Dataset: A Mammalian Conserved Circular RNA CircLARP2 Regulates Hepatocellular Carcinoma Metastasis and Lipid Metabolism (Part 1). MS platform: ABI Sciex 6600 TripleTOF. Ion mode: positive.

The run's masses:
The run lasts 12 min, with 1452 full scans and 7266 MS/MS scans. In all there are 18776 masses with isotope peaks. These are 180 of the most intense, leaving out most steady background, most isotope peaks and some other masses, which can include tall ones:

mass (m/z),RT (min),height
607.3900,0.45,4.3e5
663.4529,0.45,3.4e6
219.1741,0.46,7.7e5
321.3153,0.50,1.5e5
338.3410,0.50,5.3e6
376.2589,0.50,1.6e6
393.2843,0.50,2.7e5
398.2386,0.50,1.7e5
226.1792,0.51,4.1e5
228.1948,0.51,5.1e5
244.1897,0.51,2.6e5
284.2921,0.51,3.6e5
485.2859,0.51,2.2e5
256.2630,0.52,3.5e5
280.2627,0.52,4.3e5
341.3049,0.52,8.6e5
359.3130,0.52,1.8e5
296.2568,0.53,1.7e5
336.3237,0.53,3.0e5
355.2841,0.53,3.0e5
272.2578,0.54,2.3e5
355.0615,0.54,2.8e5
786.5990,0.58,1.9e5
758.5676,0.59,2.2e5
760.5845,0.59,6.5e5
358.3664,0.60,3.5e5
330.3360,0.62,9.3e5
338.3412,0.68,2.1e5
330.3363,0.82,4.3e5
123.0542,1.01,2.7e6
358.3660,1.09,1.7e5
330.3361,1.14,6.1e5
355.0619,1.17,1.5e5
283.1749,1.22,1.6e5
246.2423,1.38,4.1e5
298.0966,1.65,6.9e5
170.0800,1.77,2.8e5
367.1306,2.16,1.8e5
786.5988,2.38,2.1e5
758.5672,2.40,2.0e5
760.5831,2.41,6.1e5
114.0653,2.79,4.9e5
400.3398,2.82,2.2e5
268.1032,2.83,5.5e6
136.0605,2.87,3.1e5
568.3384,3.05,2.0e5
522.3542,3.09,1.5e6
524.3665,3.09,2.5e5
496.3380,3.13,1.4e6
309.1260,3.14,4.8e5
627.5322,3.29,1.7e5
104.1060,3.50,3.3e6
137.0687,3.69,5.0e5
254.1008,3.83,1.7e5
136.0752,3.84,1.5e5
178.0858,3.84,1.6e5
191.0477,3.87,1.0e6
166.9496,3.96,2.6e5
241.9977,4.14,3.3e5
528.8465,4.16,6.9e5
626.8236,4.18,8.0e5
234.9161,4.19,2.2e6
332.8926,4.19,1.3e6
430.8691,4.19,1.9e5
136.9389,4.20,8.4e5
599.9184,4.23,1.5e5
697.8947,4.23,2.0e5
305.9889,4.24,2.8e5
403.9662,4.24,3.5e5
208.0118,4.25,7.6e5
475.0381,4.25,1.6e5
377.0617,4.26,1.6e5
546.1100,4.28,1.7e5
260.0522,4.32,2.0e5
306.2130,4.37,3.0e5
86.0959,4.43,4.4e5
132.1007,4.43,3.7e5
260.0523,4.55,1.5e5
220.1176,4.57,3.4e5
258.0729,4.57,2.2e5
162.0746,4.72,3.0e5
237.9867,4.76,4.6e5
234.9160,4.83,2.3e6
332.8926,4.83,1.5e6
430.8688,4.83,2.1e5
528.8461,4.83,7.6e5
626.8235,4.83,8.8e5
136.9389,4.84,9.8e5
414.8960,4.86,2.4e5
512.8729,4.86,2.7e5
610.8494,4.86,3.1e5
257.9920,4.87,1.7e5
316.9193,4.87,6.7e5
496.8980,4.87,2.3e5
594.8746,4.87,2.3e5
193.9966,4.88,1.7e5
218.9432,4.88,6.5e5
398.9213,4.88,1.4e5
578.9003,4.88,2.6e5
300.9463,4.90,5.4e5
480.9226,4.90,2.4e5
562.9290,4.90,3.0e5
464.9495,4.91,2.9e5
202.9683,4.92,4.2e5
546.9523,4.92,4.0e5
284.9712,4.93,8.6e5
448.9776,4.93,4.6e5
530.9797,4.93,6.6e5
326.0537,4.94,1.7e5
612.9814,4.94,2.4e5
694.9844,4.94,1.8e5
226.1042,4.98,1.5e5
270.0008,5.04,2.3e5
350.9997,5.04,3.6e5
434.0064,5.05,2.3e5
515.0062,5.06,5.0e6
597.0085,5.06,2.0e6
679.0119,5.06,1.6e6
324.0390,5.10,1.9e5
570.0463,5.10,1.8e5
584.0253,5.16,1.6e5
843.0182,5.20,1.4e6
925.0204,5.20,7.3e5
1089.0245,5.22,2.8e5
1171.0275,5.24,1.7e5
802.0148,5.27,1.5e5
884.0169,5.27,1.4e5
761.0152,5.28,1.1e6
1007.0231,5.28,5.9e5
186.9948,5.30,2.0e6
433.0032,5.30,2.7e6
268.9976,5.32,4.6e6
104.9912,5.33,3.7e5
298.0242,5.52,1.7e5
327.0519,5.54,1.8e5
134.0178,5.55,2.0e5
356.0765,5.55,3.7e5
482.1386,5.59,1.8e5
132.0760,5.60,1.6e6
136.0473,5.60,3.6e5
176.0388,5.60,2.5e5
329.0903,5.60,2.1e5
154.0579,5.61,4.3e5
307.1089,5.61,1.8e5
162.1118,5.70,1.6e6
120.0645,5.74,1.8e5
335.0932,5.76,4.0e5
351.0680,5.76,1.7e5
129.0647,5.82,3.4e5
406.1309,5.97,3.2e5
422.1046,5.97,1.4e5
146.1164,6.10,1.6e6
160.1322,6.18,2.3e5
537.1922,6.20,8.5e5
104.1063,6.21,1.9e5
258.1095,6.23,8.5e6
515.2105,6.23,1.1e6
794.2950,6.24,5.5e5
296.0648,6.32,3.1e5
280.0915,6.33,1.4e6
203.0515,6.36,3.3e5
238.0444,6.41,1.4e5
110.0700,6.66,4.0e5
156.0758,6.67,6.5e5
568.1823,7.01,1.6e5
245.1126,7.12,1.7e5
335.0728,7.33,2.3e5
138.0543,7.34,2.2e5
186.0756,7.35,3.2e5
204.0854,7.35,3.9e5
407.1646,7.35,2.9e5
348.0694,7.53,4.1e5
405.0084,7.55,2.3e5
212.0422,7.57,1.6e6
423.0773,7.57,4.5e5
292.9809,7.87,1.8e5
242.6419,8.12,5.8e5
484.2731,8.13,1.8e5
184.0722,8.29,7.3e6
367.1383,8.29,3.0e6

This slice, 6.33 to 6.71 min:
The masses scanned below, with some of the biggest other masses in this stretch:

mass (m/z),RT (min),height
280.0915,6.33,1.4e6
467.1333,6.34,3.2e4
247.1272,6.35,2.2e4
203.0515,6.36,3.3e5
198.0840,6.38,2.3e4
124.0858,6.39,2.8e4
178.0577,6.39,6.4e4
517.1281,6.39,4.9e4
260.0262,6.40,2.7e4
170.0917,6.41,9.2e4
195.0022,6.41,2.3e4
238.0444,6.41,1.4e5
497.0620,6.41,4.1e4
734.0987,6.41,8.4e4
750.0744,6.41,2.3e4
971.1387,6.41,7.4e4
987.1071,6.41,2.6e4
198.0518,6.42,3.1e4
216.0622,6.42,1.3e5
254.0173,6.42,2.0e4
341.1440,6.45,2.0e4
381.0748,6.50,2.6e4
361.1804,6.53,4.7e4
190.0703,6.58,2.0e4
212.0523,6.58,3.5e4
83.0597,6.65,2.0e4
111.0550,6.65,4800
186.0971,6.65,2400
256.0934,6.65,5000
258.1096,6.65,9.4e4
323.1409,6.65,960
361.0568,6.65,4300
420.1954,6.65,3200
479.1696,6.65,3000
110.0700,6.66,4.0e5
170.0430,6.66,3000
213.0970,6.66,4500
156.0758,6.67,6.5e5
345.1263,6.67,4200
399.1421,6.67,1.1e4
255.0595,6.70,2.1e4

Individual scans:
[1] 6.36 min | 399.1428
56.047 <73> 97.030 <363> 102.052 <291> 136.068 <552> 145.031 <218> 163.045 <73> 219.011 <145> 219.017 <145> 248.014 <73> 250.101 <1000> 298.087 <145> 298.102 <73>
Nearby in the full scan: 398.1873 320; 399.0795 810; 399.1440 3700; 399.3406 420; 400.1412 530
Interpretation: The ion is C15H23N6O5S+. Confidence 0.98. Likely class: 5'-deoxyribonucleosides. A better scan would help confirm this.
Peak formulas, by exact mass:
  145.031 = C6H9O2S+
  219.011 = C11H7O3S+
  250.101 = C12H16N3OS+
  298.087 = C12H16N3O4S+

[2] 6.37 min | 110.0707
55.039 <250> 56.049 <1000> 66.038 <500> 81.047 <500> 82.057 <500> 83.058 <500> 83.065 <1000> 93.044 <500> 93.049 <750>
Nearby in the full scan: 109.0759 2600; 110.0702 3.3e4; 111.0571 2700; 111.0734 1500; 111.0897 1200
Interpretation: The ion is C5H8N3+. May be an in-source fragment. Much of the strong signal is not assigned to this ion.

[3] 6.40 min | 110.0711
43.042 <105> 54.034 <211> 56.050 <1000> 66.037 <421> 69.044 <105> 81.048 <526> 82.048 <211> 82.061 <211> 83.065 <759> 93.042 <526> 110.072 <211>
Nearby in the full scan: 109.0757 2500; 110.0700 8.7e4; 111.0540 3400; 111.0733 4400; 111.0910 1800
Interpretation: The ion is C5H8N3+. A better scan would help confirm this.

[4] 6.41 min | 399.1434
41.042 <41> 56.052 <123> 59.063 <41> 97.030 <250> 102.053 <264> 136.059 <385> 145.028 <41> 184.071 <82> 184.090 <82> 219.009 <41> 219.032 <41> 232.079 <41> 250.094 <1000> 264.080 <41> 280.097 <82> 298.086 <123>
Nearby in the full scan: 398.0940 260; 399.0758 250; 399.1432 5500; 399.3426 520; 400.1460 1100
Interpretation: The ion is C15H23N6O5S+. Confidence 1.00. Likely class: 5'-deoxyribonucleosides.
Peak formulas, by exact mass:
  136.059 = C4H10NO4+
  184.071 = C7H10N3O3+
  184.090 = C8H14N3S+
  250.094 = C10H12N5O3+
  264.080 = C12H14N3O2S+
  298.086 = C12H16N3O4S+

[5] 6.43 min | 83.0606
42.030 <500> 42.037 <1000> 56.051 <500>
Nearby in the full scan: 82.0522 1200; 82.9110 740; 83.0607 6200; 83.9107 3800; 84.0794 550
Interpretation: The ion is C4H7N2+. A better scan would help confirm this. Much of the strong signal is not assigned to this ion.

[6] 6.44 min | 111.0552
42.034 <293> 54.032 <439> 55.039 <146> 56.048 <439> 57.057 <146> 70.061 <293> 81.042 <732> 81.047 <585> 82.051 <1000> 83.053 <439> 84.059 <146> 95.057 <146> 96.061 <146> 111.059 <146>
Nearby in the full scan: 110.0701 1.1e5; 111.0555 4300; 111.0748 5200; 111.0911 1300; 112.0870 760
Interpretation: The ion is C5H7N2O+. A better scan would help confirm this. Much of the strong signal is not assigned to this ion. The spectrum may be mixed.

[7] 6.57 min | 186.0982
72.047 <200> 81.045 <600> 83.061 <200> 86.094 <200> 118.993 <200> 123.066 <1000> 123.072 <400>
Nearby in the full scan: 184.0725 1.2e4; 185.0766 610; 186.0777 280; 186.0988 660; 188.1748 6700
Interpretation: By mass alone: 83.061 C4H7N2+, 81.045 C4H5N2+. Formula: undetermined. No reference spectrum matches.

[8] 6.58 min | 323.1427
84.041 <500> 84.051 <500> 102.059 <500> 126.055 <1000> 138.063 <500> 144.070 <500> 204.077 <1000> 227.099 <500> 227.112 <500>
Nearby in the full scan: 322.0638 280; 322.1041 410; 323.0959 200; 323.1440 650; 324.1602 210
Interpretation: The ion is C12H23N2O8+. A better scan would help confirm this.

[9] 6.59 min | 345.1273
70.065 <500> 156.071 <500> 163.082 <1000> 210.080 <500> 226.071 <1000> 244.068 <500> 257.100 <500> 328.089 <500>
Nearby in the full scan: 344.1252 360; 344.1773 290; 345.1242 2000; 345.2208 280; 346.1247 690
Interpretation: Ion C12H22N2NaO8+, likely [M+Na]+ of C12H22N2O8; structure open. This ion alone may not settle the call. Confidence 0.78.
Peak formulas, by exact mass:
  70.065 = C4H8N+
  226.071 = C10H12NO5+

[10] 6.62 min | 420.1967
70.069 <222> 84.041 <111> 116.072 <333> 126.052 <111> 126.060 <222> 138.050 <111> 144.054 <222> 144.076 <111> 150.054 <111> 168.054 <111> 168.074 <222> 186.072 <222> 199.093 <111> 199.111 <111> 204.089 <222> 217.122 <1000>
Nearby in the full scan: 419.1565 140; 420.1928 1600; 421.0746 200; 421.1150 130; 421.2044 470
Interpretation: Ion C17H30N3O9+, likely [M+H]+ of C17H29N3O9; structure open. Confidence 0.92. Likely class: Organooxygen compounds.
Possible structures for C17H29N3O9 [M+H]+ (probability):
  CC(=O)NC1C(OC(C)C(N)C(=O)N2CCCC2C(=O)O)OC(CO)C(O)C1O (in silico), p=0.20
  none of these, p=0.80
Peak formulas, by exact mass:
  144.054 = C8H6N3+
  144.076 = C5H10N3O2+
  150.054 = C8H8NO2+
  168.054 = C10H6N3+
  186.072 = C3H12N3O6+
  199.093 = C5H15N2O6+
  199.111 = C14H15O+
  217.122 = C14H17O2+

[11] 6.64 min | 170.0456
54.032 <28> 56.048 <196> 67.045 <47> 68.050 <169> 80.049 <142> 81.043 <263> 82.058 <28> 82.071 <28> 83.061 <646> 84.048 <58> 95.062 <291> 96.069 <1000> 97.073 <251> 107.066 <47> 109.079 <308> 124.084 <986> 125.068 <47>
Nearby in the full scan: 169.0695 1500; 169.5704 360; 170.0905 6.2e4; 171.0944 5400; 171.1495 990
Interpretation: By mass alone: 80.049 C5H6N+, 68.050 C4H6N+, 56.048 C3H6N+. Formula: undetermined. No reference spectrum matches. The spectrum may be mixed.

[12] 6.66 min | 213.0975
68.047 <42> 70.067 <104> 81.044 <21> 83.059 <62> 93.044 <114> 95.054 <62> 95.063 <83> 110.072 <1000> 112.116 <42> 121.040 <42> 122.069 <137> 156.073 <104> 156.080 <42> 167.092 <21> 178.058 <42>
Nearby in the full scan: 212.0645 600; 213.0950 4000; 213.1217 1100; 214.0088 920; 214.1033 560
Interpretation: Likely Gly-his, NCC(=O)NC(Cc1cnc[nH]1)C(=O)O or a close isomer (C8H12N4O3, [M+H]+). Confidence 0.75. Likely class: Carboxylic acids and derivatives.
Peak formulas, by exact mass:
  83.059 = C4H7N2+
  93.044 = C5H5N2+
  110.072 = C5H8N3+
  121.040 = C6H5N2O+ (loss of C2H8N2O2)

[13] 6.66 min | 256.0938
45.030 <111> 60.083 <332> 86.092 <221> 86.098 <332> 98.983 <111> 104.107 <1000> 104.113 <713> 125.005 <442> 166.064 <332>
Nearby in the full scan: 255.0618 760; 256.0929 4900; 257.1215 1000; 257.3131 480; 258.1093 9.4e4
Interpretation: The ion is C8H19NO6P+. Much of the strong signal is not assigned to this ion.

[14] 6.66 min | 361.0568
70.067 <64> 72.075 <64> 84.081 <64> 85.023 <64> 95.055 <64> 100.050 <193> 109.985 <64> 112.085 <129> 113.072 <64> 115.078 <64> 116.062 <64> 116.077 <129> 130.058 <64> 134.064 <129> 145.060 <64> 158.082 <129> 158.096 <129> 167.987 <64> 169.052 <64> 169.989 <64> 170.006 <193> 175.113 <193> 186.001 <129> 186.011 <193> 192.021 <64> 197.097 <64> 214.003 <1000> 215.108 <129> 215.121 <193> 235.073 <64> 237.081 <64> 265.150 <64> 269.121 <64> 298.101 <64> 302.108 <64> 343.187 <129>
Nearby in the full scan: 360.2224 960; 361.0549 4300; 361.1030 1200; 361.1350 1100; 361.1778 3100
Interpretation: By mass alone: 158.096 C11H12N+, 145.060 C5H9N2O3+, 113.072 C5H9N2O+, 84.081 C5H10N+. Formula: undetermined. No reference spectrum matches. The spectrum may be mixed.

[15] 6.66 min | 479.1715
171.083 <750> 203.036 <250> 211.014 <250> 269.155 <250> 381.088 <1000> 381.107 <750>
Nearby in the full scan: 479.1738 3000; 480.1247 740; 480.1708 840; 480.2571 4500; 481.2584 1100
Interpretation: Formula: undetermined. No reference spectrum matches.

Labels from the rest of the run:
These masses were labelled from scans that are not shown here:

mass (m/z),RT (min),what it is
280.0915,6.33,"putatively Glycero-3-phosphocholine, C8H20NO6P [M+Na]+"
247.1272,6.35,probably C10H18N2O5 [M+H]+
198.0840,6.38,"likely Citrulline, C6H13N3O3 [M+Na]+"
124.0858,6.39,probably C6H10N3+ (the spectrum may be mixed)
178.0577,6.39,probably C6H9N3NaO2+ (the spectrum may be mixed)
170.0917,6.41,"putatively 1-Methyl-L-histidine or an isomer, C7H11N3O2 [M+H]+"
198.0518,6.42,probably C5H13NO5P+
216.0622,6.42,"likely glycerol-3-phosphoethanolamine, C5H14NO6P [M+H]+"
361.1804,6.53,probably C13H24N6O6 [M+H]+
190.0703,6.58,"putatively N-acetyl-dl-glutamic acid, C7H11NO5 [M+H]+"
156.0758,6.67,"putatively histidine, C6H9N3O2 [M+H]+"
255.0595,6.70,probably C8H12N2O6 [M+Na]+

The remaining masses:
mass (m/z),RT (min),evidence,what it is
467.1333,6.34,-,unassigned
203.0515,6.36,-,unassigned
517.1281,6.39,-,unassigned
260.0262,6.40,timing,probably [M+2Na-H]+ of the molecule that gives 216.0622 (likely glycerol-3-phosphoethanolamine)
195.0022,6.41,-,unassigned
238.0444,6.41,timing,probably [M+Na]+ of the molecule that gives 216.0622 (likely glycerol-3-phosphoethanolamine)
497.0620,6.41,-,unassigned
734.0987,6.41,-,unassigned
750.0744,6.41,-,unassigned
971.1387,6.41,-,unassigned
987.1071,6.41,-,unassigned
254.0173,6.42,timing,probably [M+K]+ of the molecule that gives 216.0622 (likely glycerol-3-phosphoethanolamine)
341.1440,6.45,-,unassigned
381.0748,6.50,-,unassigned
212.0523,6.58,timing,probably [M+Na]+ of the molecule that gives 190.0703 (putatively N-acetyl-dl-glutamic acid)
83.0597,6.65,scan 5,probably C4H7N2+ (the spectrum may be mixed)
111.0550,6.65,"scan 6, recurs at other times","probably C5H7N2O+ (the spectrum may be mixed) (perhaps background, or a peak's tail)"
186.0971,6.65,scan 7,unassigned
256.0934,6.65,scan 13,probably C8H19NO6P+ (the spectrum may be mixed)
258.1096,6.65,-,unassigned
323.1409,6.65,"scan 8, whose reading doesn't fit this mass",unassigned
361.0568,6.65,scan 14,unassigned
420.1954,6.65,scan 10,probably C17H29N3O9 [M+H]+
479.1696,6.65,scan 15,unassigned
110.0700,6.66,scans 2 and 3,probably C5H8N3+ (the spectrum may be mixed)
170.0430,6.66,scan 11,unassigned
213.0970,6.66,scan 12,"likely Gly-his or an isomer, C8H12N4O3 [M+H]+"
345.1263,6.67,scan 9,probably C12H22N2O8 [M+Na]+
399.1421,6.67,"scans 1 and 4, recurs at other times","probably C15H23N6O5S+ (perhaps background, or a peak's tail)"

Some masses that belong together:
- At 6.42 min, 4 masses probably come from one molecule, likely glycerol-3-phosphoethanolamine (C5H14NO6P): 216.0622 [M+H]+, 238.0444 [M+Na]+, 254.0173 [M+K]+ and 260.0262 [M+2Na-H]+.
- At 6.58 min, 2 masses probably come from one molecule, putatively N-acetyl-dl-glutamic acid (C7H11NO5): 190.0703 [M+H]+ and 212.0523 [M+Na]+.